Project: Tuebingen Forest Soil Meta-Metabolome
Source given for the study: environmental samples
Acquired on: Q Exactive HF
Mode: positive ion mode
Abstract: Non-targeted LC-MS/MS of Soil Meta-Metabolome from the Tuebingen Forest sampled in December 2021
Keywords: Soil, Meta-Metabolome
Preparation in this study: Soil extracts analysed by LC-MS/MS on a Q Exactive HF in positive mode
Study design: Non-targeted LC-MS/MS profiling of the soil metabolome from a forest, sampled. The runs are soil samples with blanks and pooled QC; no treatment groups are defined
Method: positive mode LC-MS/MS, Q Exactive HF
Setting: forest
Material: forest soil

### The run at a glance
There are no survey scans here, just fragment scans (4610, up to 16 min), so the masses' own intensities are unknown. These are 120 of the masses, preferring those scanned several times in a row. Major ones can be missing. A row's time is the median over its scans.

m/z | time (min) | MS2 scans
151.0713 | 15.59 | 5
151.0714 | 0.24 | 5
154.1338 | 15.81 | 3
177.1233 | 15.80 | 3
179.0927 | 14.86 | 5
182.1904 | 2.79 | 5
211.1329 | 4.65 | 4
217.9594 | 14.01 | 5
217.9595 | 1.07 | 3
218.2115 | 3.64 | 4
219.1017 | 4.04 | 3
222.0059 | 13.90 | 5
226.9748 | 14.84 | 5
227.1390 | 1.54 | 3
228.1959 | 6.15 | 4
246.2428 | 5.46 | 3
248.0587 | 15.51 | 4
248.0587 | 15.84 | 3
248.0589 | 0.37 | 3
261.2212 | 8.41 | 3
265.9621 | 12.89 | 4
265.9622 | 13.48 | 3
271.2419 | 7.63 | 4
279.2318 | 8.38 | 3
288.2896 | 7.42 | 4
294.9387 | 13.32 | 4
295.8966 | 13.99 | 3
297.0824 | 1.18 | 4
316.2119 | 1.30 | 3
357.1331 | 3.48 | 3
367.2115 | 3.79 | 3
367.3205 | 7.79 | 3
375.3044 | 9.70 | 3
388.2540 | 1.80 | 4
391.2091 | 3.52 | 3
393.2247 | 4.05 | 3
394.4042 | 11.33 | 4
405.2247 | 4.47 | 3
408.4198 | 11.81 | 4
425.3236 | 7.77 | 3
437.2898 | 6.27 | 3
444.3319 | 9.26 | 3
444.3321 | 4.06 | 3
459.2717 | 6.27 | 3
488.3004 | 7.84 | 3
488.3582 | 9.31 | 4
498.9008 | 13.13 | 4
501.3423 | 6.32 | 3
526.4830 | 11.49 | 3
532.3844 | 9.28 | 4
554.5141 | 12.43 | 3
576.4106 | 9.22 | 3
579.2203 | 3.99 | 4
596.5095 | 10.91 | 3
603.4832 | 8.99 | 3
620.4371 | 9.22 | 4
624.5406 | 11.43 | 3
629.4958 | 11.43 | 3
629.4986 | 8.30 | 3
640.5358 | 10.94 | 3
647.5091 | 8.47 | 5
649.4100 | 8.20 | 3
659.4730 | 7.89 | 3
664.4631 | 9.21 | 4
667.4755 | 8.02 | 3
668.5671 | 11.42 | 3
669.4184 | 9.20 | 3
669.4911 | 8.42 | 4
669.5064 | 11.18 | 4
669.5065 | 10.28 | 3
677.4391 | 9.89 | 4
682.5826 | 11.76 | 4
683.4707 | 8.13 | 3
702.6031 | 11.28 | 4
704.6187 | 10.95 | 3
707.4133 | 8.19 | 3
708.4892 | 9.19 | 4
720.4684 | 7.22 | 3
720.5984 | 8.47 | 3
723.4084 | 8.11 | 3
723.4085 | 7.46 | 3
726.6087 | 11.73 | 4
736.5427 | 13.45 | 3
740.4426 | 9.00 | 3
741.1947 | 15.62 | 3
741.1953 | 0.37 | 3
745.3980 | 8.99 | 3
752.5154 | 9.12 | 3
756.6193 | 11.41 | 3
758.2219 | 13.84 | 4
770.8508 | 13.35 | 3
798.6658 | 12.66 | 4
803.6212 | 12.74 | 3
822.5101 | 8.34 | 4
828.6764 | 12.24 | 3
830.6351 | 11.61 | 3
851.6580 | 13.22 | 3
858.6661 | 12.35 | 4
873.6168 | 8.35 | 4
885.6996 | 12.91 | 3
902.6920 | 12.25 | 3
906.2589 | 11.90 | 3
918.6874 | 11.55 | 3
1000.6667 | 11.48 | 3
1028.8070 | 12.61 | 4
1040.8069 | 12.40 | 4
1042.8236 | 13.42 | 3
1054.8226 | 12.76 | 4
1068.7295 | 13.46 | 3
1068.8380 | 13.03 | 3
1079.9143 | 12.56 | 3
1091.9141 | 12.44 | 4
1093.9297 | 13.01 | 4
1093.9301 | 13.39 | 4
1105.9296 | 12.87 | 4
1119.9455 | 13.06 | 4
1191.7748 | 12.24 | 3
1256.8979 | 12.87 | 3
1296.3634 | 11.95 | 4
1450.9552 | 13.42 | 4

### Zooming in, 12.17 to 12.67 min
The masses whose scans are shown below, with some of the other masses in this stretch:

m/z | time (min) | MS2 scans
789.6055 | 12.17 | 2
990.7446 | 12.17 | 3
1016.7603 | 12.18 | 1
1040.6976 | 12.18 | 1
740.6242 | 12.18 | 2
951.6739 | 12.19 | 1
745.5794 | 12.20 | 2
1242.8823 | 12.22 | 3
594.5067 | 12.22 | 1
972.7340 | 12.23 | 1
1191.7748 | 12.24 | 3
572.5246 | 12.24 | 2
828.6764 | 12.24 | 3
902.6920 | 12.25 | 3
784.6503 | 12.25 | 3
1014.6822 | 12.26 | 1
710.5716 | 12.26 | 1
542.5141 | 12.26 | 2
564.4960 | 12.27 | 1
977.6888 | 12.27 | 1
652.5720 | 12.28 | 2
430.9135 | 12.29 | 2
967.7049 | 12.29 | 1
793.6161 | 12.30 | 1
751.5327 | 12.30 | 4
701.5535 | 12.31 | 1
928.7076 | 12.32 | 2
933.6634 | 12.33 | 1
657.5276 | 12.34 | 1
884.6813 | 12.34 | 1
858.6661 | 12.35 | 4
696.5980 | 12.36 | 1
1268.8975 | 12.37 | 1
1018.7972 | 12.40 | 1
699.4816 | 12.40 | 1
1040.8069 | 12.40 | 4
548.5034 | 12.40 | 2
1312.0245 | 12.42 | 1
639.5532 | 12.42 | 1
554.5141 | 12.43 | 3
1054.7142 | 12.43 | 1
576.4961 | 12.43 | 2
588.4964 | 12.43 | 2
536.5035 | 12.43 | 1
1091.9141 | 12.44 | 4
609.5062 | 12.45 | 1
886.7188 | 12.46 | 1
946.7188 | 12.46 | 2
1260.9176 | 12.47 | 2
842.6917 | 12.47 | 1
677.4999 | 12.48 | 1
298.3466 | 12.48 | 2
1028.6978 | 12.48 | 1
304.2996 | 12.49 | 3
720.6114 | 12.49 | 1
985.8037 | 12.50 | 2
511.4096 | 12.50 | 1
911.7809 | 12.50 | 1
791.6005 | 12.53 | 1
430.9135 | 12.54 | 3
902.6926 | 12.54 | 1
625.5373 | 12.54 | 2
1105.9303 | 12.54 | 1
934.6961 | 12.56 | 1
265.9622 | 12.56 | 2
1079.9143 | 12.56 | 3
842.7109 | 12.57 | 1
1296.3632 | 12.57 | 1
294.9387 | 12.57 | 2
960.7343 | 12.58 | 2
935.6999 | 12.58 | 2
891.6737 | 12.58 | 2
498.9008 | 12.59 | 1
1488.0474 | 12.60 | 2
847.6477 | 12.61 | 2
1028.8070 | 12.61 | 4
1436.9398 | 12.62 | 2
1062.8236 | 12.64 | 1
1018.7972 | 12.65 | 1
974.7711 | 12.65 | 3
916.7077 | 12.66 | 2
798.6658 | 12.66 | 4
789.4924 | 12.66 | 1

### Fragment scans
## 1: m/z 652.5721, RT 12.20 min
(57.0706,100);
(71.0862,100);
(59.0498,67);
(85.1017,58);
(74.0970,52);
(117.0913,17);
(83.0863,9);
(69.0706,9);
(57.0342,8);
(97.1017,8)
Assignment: Composition C36H78NO8+; not identified further. Likely class: Organooxygen compounds.
Assigned peaks: 57.0342 = C3H5O+; 57.0706 = C4H9+; 59.0498 = C3H7O+; 69.0706 = C5H9+; 71.0862 = C5H11+; 83.0863 = C6H11+; 85.1017 = C6H13+; 97.1017 = C7H13+; 117.0913 = C6H13O2+

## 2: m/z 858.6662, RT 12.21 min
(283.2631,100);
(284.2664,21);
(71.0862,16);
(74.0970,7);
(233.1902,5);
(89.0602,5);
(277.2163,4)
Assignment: Likely CCCCCCCCCCCCCCCC(=O)OCCOCCOCCOCCOCCOCCOCCOCCOCCOc1ccc(CCCCCCCC)cc1 or a close isomer (C48H88O11, [M+NH4]+).
Assigned peaks: 71.0862 = C5H11+; 233.1902 = C16H25O+; 277.2163 = C18H29O2+; 283.2631 = C18H35O2+

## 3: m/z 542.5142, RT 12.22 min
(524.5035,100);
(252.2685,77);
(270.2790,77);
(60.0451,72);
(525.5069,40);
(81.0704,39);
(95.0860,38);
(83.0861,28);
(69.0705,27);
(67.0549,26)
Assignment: Likely formula C33H67NO4 ([M+H]+, ion C33H68NO4+).
Assigned peaks: 60.0451 = C2H6NO+; 67.0549 = C5H7+; 69.0705 = C5H9+; 81.0704 = C6H9+; 83.0861 = C6H11+; 95.0860 = C7H11+; 252.2685 = C17H34N+; 270.2790 = C17H36NO+; 524.5035 = C33H66NO3+

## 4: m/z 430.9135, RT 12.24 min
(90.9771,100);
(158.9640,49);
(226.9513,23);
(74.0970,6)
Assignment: Likely salt cluster ion.

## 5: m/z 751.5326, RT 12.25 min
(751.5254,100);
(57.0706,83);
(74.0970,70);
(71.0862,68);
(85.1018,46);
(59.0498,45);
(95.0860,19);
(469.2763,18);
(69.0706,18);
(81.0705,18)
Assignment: Low-mass fragments fit 95.0860 C7H11+, 85.1018 C6H13+.

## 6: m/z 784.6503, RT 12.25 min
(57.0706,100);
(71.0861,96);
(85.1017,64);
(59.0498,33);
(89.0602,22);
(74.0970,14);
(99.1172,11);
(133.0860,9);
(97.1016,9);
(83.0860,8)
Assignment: Ion formula probably C42H90NO11+.
Assigned peaks: 57.0706 = C4H9+; 59.0498 = C3H7O+; 71.0861 = C5H11+; 83.0860 = C6H11+; 85.1017 = C6H13+; 97.1016 = C7H13+; 99.1172 = C7H15+

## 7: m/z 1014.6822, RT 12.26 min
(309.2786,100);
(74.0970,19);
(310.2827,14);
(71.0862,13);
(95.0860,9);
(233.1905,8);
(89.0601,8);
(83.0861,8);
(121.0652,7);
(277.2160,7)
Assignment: Low-mass fragments fit 121.0652 C8H9O+, 95.0860 C7H11+, 89.0601 C4H9O2+, 83.0861 C6H11+, 74.0970 C4H12N+.

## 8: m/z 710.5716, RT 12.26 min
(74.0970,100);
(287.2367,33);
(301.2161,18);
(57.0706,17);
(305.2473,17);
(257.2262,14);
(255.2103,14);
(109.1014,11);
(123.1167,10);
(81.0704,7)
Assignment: Ion formula probably C45H76NO5+.
Assigned peaks: 57.0706 = C4H9+; 81.0704 = C6H9+; 109.1014 = C8H13+; 255.2103 = C19H27+; 257.2262 = C19H29+; 287.2367 = C20H31O+; 301.2161 = C20H29O2+; 305.2473 = C20H33O2+

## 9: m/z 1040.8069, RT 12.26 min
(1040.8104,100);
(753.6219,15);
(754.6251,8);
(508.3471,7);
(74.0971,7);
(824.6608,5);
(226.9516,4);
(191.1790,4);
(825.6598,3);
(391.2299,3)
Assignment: Unknown.

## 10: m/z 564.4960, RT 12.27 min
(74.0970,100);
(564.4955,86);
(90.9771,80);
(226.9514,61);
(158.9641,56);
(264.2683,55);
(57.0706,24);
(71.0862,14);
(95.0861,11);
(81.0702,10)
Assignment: Elutes with scan 3, and the two masses fit one molecule, C33H67NO4, as [M+H]+ there and [M+Na]+ here. [M+Na]+ of Cer 33:0;O3, C33H67NO4. This ion alone may not settle the call.
Assigned peaks: 57.0706 = C4H9+; 71.0862 = C5H11+; 74.0970 = C4H12N+; 81.0702 = C6H9+; 95.0861 = C7H11+; 264.2683 = C18H34N+; 564.4955 = C33H67NNaO4+ precursor

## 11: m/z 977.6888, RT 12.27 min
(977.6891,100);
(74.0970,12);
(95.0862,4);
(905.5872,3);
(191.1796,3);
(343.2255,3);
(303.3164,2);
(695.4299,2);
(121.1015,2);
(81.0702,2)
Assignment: Low-mass fragments fit 81.0702 C6H9+.

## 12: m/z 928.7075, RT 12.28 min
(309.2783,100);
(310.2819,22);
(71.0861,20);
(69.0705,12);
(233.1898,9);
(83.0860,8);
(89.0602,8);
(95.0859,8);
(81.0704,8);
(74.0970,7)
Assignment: Ion formula probably C52H98NO12+. This ion alone may not settle the call.
Assigned peaks: 69.0705 = C5H9+; 71.0861 = C5H11+; 74.0970 = C4H12N+; 81.0704 = C6H9+; 83.0860 = C6H11+; 95.0859 = C7H11+; 233.1898 = C16H25O+; 309.2783 = C20H37O2+

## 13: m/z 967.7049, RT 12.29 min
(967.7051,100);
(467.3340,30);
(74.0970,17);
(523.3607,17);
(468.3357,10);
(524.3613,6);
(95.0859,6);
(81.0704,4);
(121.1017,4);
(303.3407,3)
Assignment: Low-mass fragments fit 95.0859 C7H11+, 81.0704 C6H9+.

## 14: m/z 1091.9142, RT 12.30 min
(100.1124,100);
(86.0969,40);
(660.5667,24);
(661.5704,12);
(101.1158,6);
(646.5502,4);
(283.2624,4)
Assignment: Low-mass fragments fit 100.1124 C6H14N+, 86.0969 C5H12N+. Possible markers: 86.0969 (leucine or isoleucine immonium).

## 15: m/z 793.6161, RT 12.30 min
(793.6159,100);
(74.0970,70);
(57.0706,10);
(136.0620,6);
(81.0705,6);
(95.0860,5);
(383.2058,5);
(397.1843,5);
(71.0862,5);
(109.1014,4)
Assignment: Low-mass fragments fit 136.0620 C5H6N5+, 109.1014 C8H13+, 95.0860 C7H11+, 74.0970 C4H12N+.

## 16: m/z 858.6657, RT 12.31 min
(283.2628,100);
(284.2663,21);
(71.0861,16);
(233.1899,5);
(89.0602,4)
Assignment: Tentatively CCCCCCCCCCCCCCCC(=O)OCCOCCOCCOCCOCCOCCOCCOCCOCCOc1ccc(CCCCCCCC)cc1 or a related isomer (C48H88O11, [M+NH4]+). Likely class: Benzene and substituted derivatives.
Assigned peaks: 71.0861 = C5H11+; 233.1899 = C16H25O+; 283.2628 = C18H35O2+
Possible structures for C48H88O11 [M+NH4]+ (probability): CCCCCCCCCCCCCCCC(=O)OCCOCCOCCOCCOCCOCCOCCOCCOCCOc1ccc(CCCCCCCC)cc1: 0.43; CCCCCCCCCCCCCCCC(=O)OCCOCCOCCOCCOCCOCCOCCOCCOCCOc1ccc(C(C)(C)CC(C)(C)C)cc1 (in silico): 0.03; not listed: 0.54

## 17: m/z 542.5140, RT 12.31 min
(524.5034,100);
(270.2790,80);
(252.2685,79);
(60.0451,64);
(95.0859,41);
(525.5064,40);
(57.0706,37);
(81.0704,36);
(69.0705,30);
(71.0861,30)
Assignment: Appears at about the same time as scan 10, and together they fit one molecule, C33H67NO4, as [M+Na]+ there and [M+H]+ here. That would make the ion C33H68NO4+.
Assigned peaks: 57.0706 = C4H9+; 60.0451 = C2H6NO+; 69.0705 = C5H9+; 71.0861 = C5H11+; 81.0704 = C6H9+; 95.0859 = C7H11+; 252.2685 = C17H34N+; 270.2790 = C17H36NO+; 524.5034 = C33H66NO3+

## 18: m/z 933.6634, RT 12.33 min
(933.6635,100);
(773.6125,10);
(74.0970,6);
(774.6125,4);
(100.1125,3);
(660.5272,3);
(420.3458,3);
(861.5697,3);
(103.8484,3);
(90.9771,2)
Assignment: Low-mass fragments fit 100.1125 C6H14N+.

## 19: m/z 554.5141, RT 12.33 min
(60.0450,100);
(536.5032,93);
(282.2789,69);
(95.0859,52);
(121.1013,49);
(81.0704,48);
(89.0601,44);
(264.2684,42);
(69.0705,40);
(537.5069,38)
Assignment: Likely formula C34H67NO4 ([M+H]+, ion C34H68NO4+).
Assigned peaks: 60.0450 = C2H6NO+; 69.0705 = C5H9+; 81.0704 = C6H9+; 95.0859 = C7H11+; 264.2684 = C18H34N+; 282.2789 = C18H36NO+; 536.5032 = C34H66NO3+

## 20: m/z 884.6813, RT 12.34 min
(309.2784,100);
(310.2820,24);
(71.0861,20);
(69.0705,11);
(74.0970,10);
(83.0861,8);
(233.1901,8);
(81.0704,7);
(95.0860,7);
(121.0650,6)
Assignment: Likely formula C50H90O11 ([M+NH4]+, ion C50H94NO11+).
Assigned peaks: 69.0705 = C5H9+; 71.0861 = C5H11+; 81.0704 = C6H9+; 83.0861 = C6H11+; 95.0860 = C7H11+; 121.0650 = C8H9O+; 233.1901 = C16H25O+; 309.2784 = C20H37O2+
Possible structures for C50H90O11 [M+NH4]+ (probability): CCCCCCCCC=CCCCCCCCC(=O)OCCOCCOCCOCCOCCOCCOCCOCCOCCOc1ccc(CCCCCCCC)cc1 (in silico): 0.20; not listed: 0.80

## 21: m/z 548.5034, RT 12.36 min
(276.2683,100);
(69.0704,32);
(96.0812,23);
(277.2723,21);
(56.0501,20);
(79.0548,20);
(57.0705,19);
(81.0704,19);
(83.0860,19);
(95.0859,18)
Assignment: Composition C35H66NO3+; not identified further.
Assigned peaks: 56.0501 = C3H6N+; 57.0705 = C4H9+; 69.0704 = C5H9+; 79.0548 = C6H7+; 81.0704 = C6H9+; 83.0860 = C6H11+; 95.0859 = C7H11+; 96.0812 = C6H10N+; 276.2683 = C19H34N+

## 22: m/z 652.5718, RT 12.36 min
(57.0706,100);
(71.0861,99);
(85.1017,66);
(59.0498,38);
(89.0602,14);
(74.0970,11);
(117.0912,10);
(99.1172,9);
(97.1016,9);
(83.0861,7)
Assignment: Likely formula C36H74O8 ([M+NH4]+, ion C36H78NO8+).
Assigned peaks: 57.0706 = C4H9+; 59.0498 = C3H7O+; 71.0861 = C5H11+; 83.0861 = C6H11+; 85.1017 = C6H13+; 97.1016 = C7H13+; 99.1172 = C7H15+; 117.0912 = C6H13O2+

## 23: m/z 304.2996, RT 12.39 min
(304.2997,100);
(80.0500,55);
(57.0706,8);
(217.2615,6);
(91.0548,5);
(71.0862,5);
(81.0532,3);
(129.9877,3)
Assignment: [M]+ of C21H38N: Cetylpyridinium, CCCCCCCCCCCCCCCC[n+]1ccccc1, or an isomer much like it. Likely class: Pyridines and derivatives.
Assigned peaks: 57.0706 = C4H9+; 71.0862 = C5H11+; 80.0500 = C5H6N+; 91.0548 = C7H7+; 304.2997 = C21H38N+ precursor

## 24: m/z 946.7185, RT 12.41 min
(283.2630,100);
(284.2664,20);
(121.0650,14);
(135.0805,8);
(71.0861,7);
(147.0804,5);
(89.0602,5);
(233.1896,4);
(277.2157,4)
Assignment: Likely formula C52H96O13 ([M+NH4]+, ion C52H100NO13+).
Assigned peaks: 71.0861 = C5H11+; 121.0650 = C8H9O+; 135.0805 = C9H11O+; 147.0804 = C10H11O+; 233.1896 = C16H25O+; 277.2157 = C18H29O2+; 283.2630 = C18H35O2+
Possible structures for C52H96O13 [M+NH4]+ (probability): CCCCCCCCCCCCCCCC(=O)OCCOCCOCCOCCOCCOCCOCCOCCOCCOCCOCCOc1ccc(CCCCCCCC)cc1: 0.47; not listed: 0.53

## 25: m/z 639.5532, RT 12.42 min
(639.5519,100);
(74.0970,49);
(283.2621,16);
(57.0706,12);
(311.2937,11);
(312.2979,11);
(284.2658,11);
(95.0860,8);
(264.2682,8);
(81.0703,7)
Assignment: Low-mass fragments fit 95.0860 C7H11+, 81.0703 C6H9+, 74.0970 C4H12N+.

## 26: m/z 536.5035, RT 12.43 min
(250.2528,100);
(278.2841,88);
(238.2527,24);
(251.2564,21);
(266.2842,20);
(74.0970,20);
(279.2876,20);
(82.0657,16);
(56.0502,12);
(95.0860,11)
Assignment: Composition C34H66NO3+; not identified further. Likely class: Sphingolipids.
Assigned peaks: 56.0502 = C3H6N+; 74.0970 = C4H12N+; 82.0657 = C5H8N+; 95.0860 = C7H11+; 238.2527 = C16H32N+; 250.2528 = C17H32N+; 266.2842 = C18H36N+; 278.2841 = C19H36N+

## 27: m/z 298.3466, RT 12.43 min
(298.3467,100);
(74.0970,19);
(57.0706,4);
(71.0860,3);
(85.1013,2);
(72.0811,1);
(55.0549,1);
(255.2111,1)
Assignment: Composition C20H44N+; not identified further. Likely class: Organonitrogen compounds.
Assigned peaks: 55.0549 = C4H7+; 57.0706 = C4H9+; 71.0860 = C5H11+; 72.0811 = C4H10N+; 74.0970 = C4H12N+; 85.1013 = C6H13+; 298.3467 = C20H44N+ precursor

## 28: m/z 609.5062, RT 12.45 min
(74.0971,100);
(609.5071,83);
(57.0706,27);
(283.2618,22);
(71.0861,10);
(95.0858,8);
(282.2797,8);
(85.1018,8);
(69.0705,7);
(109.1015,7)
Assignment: Low-mass fragments fit 109.1015 C8H13+, 95.0858 C7H11+.

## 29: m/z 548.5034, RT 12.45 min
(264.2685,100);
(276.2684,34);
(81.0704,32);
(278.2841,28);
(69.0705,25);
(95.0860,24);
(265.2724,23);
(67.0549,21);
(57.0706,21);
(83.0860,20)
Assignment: ceramide; Cer 35:3;O2; C35H65NO3; [M+H]+. Sum composition; the individual chains are not resolved.
Assigned peaks: 57.0706 = C4H9+; 67.0549 = C5H7+; 69.0705 = C5H9+; 81.0704 = C6H9+; 83.0860 = C6H11+; 95.0860 = C7H11+; 264.2685 = C18H34N+; 276.2684 = C19H34N+; 278.2841 = C19H36N+

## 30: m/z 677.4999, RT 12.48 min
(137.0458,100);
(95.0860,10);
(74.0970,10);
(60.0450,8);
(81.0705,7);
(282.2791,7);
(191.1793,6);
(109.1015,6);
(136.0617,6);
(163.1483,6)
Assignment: Low-mass fragments fit 163.1483 C12H19+, 137.0458 C5H5N4O+, 136.0617 C5H6N5+, 109.1015 C8H13+, 95.0860 C7H11+.

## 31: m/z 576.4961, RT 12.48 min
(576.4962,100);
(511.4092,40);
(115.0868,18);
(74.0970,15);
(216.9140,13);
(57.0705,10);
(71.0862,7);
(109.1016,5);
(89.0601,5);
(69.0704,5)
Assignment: Comes out with scan 19, and together they fit one molecule, C34H67NO4, as [M+H]+ there and [M+Na]+ here. The ion is then C34H67NNaO4+.

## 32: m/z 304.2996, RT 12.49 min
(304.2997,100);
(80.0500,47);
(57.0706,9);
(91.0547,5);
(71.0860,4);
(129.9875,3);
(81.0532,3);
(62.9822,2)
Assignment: [M]+ of C21H38N: Cetylpyridinium, CCCCCCCCCCCCCCCC[n+]1ccccc1, or an isomer much like it.
Assigned peaks: 57.0706 = C4H9+; 71.0860 = C5H11+; 80.0500 = C5H6N+; 91.0547 = C7H7+; 304.2997 = C21H38N+ precursor

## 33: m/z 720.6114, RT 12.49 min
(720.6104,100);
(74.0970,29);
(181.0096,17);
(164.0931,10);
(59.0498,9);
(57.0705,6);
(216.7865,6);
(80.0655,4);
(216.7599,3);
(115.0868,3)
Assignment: Ion formula probably C42H83NNaO6+. This ion alone may not settle the call.
Assigned peaks: 57.0705 = C4H9+; 59.0498 = C3H7O+; 74.0970 = C4H12N+; 720.6104 = C42H83NNaO6+ precursor

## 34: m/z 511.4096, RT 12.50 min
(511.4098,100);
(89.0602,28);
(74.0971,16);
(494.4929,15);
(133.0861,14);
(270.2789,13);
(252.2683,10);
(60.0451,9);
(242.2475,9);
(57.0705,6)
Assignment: Low-mass fragments fit 89.0602 C4H9O2+. Possible markers: 89.0602 (polyethylene glycol unit).

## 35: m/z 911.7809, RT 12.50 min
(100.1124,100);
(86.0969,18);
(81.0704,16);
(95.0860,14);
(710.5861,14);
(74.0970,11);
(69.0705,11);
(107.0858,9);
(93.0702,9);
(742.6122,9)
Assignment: Low-mass fragments fit 107.0858 C8H11+, 100.1124 C6H14N+, 95.0860 C7H11+, 93.0702 C7H9+, 86.0969 C5H12N+, 81.0704 C6H9+, 74.0970 C4H12N+. Possible markers: 86.0969 (leucine or isoleucine immonium).

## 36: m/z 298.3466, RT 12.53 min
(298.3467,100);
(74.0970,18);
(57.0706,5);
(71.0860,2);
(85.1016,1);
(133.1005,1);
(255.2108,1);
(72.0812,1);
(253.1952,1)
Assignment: Composition C20H44N+; not identified further. Likely class: Organonitrogen compounds.
Assigned peaks: 57.0706 = C4H9+; 71.0860 = C5H11+; 72.0812 = C4H10N+; 74.0970 = C4H12N+; 85.1016 = C6H13+; 298.3467 = C20H44N+ precursor

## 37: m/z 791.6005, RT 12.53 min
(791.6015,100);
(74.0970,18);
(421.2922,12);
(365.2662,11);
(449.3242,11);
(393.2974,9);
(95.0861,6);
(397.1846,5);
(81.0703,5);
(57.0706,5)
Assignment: Ion formula probably C45H84NaO9+.
Assigned peaks: 57.0706 = C4H9+; 81.0703 = C6H9+; 95.0861 = C7H11+; 365.2662 = C20H38NaO4+; 393.2974 = C22H42NaO4+; 397.1846 = C18H30NaO8+; 421.2922 = C23H42NaO5+; 449.3242 = C25H46NaO5+; 791.6015 = C45H84NaO9+ precursor

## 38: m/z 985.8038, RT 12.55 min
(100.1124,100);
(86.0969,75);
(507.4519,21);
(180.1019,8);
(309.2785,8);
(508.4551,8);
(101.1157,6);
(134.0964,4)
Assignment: Low-mass fragments fit 100.1124 C6H14N+, 86.0969 C5H12N+. Possible markers: 86.0969 (leucine or isoleucine immonium).

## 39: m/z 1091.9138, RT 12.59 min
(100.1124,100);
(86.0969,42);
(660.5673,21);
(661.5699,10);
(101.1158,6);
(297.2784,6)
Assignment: Low-mass fragments fit 100.1124 C6H14N+, 86.0969 C5H12N+. Possible markers: 86.0969 (leucine or isoleucine immonium).

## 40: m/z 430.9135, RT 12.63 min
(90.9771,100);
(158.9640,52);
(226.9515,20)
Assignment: Likely salt cluster ion.

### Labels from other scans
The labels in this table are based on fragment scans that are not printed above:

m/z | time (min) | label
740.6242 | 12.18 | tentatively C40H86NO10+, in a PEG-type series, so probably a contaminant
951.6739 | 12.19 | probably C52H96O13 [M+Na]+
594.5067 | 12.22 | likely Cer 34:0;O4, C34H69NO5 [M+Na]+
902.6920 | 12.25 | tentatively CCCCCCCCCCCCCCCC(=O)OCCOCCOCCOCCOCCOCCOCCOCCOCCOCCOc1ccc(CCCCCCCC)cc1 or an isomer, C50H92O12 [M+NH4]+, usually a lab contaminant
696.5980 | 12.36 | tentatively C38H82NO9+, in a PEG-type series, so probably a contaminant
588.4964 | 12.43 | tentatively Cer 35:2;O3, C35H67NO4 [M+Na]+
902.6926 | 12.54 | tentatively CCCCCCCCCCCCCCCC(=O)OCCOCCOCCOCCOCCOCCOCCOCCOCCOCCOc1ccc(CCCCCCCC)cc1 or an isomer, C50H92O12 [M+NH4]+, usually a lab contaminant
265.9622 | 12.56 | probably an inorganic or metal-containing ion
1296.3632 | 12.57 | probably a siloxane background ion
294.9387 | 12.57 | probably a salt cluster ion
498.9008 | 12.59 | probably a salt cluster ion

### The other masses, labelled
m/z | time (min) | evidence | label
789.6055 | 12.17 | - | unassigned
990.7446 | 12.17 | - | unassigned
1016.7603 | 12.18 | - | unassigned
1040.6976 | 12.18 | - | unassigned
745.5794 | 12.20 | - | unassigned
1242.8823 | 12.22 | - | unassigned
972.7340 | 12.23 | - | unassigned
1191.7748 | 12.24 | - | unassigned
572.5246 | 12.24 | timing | probably [M+H]+ of the molecule that gives 594.5067 (likely Cer 34:0;O4)
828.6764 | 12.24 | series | likely a PEG-type polymer or detergent, one of a series with steps of C2H4O
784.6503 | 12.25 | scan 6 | tentatively C42H90NO11+, in a PEG-type series, so probably a contaminant
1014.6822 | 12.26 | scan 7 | unassigned
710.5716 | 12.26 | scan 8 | tentatively C45H76NO5+
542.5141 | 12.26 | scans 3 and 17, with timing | probably [M+H]+ of the molecule that gives 564.4960 (likely Cer 33:0;O3)
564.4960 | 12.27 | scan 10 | likely Cer 33:0;O3, C33H67NO4 [M+Na]+
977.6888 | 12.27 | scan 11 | unassigned
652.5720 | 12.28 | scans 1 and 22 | probably C36H74O8 [M+NH4]+, in a PEG-type series, so probably a contaminant
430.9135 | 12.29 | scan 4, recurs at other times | probably a salt cluster ion (perhaps background, or a peak's tail)
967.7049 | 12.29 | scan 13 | unassigned
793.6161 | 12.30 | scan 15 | unassigned
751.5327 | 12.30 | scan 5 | unassigned
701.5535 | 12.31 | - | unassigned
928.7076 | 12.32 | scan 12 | tentatively C52H98NO12+
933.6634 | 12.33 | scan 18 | unassigned
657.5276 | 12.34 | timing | probably [M+Na]+ of the molecule that gives 652.5720 (C36H74O8), in a PEG-type series, so probably a contaminant
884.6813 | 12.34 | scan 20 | probably C50H90O11 [M+NH4]+
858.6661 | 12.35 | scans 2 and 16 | likely CCCCCCCCCCCCCCCC(=O)OCCOCCOCCOCCOCCOCCOCCOCCOCCOc1ccc(CCCCCCCC)cc1 or an isomer, C48H88O11 [M+NH4]+, usually a lab contaminant
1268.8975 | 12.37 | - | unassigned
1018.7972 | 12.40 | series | likely a PEG-type polymer or detergent, one of a series with steps of C2H4O
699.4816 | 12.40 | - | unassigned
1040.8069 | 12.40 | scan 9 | unassigned
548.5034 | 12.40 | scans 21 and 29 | Cer 35:3;O2, C35H65NO3 [M+H]+
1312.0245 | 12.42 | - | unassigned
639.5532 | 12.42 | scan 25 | unassigned
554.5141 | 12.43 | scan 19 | probably C34H67NO4 [M+H]+
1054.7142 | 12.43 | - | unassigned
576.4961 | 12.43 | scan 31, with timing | probably [M+Na]+ of the molecule that gives 554.5141 (C34H67NO4)
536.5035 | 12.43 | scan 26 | C34H66NO3+
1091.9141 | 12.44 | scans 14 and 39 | unassigned
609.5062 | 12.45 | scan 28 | unassigned
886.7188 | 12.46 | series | likely a PEG-type polymer or detergent, one of a series with steps of C2H4O
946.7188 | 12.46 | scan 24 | probably C52H96O13 [M+NH4]+
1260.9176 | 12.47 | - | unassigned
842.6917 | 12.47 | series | likely a PEG-type polymer or detergent, one of a series with steps of C2H4O
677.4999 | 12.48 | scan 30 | unassigned
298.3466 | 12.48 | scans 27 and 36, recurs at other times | C20H44N+ (perhaps background, or a peak's tail)
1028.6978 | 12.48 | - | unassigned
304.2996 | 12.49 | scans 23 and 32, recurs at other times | Cetylpyridinium or an isomer, C21H38N [M]+, usually a lab contaminant (perhaps background, or a peak's tail)
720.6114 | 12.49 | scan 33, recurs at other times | tentatively C42H83NNaO6+ (perhaps background, or a peak's tail)
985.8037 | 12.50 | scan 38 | unassigned
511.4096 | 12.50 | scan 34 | unassigned
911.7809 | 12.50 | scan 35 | unassigned
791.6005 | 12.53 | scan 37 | tentatively C45H84NaO9+
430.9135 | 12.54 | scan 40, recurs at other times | probably a salt cluster ion (perhaps background, or a peak's tail)
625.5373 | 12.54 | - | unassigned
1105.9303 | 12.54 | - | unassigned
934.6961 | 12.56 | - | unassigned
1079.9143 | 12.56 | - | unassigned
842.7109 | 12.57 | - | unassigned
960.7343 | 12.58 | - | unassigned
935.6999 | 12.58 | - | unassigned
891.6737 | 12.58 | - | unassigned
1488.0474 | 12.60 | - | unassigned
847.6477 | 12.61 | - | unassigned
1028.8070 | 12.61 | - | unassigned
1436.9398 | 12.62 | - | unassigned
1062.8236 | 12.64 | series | likely a PEG-type polymer or detergent, one of a series with steps of C2H4O
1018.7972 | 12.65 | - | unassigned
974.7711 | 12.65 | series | likely a PEG-type polymer or detergent, one of a series with steps of C2H4O
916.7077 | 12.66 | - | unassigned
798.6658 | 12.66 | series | likely a PEG-type polymer or detergent, one of a series with steps of C2H4O
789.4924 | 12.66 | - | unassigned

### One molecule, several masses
- At 12.22 min, 2 masses probably come from one molecule, likely Cer 34:0;O4 (C34H69NO5): 594.5067 [M+Na]+ and 572.5246 [M+H]+.
- At 12.27 min, 2 masses probably come from one molecule, likely Cer 33:0;O3 (C33H67NO4): 564.4960 [M+Na]+ and 542.5141 [M+H]+.
- At 12.28 min, 2 masses probably come from one molecule, C36H74O8, in a PEG-type series, so probably a contaminant: 652.5720 [M+NH4]+ and 657.5276 [M+Na]+.
- At 12.43 min, 2 masses probably come from one molecule, C34H67NO4: 554.5141 [M+H]+ and 576.4961 [M+Na]+.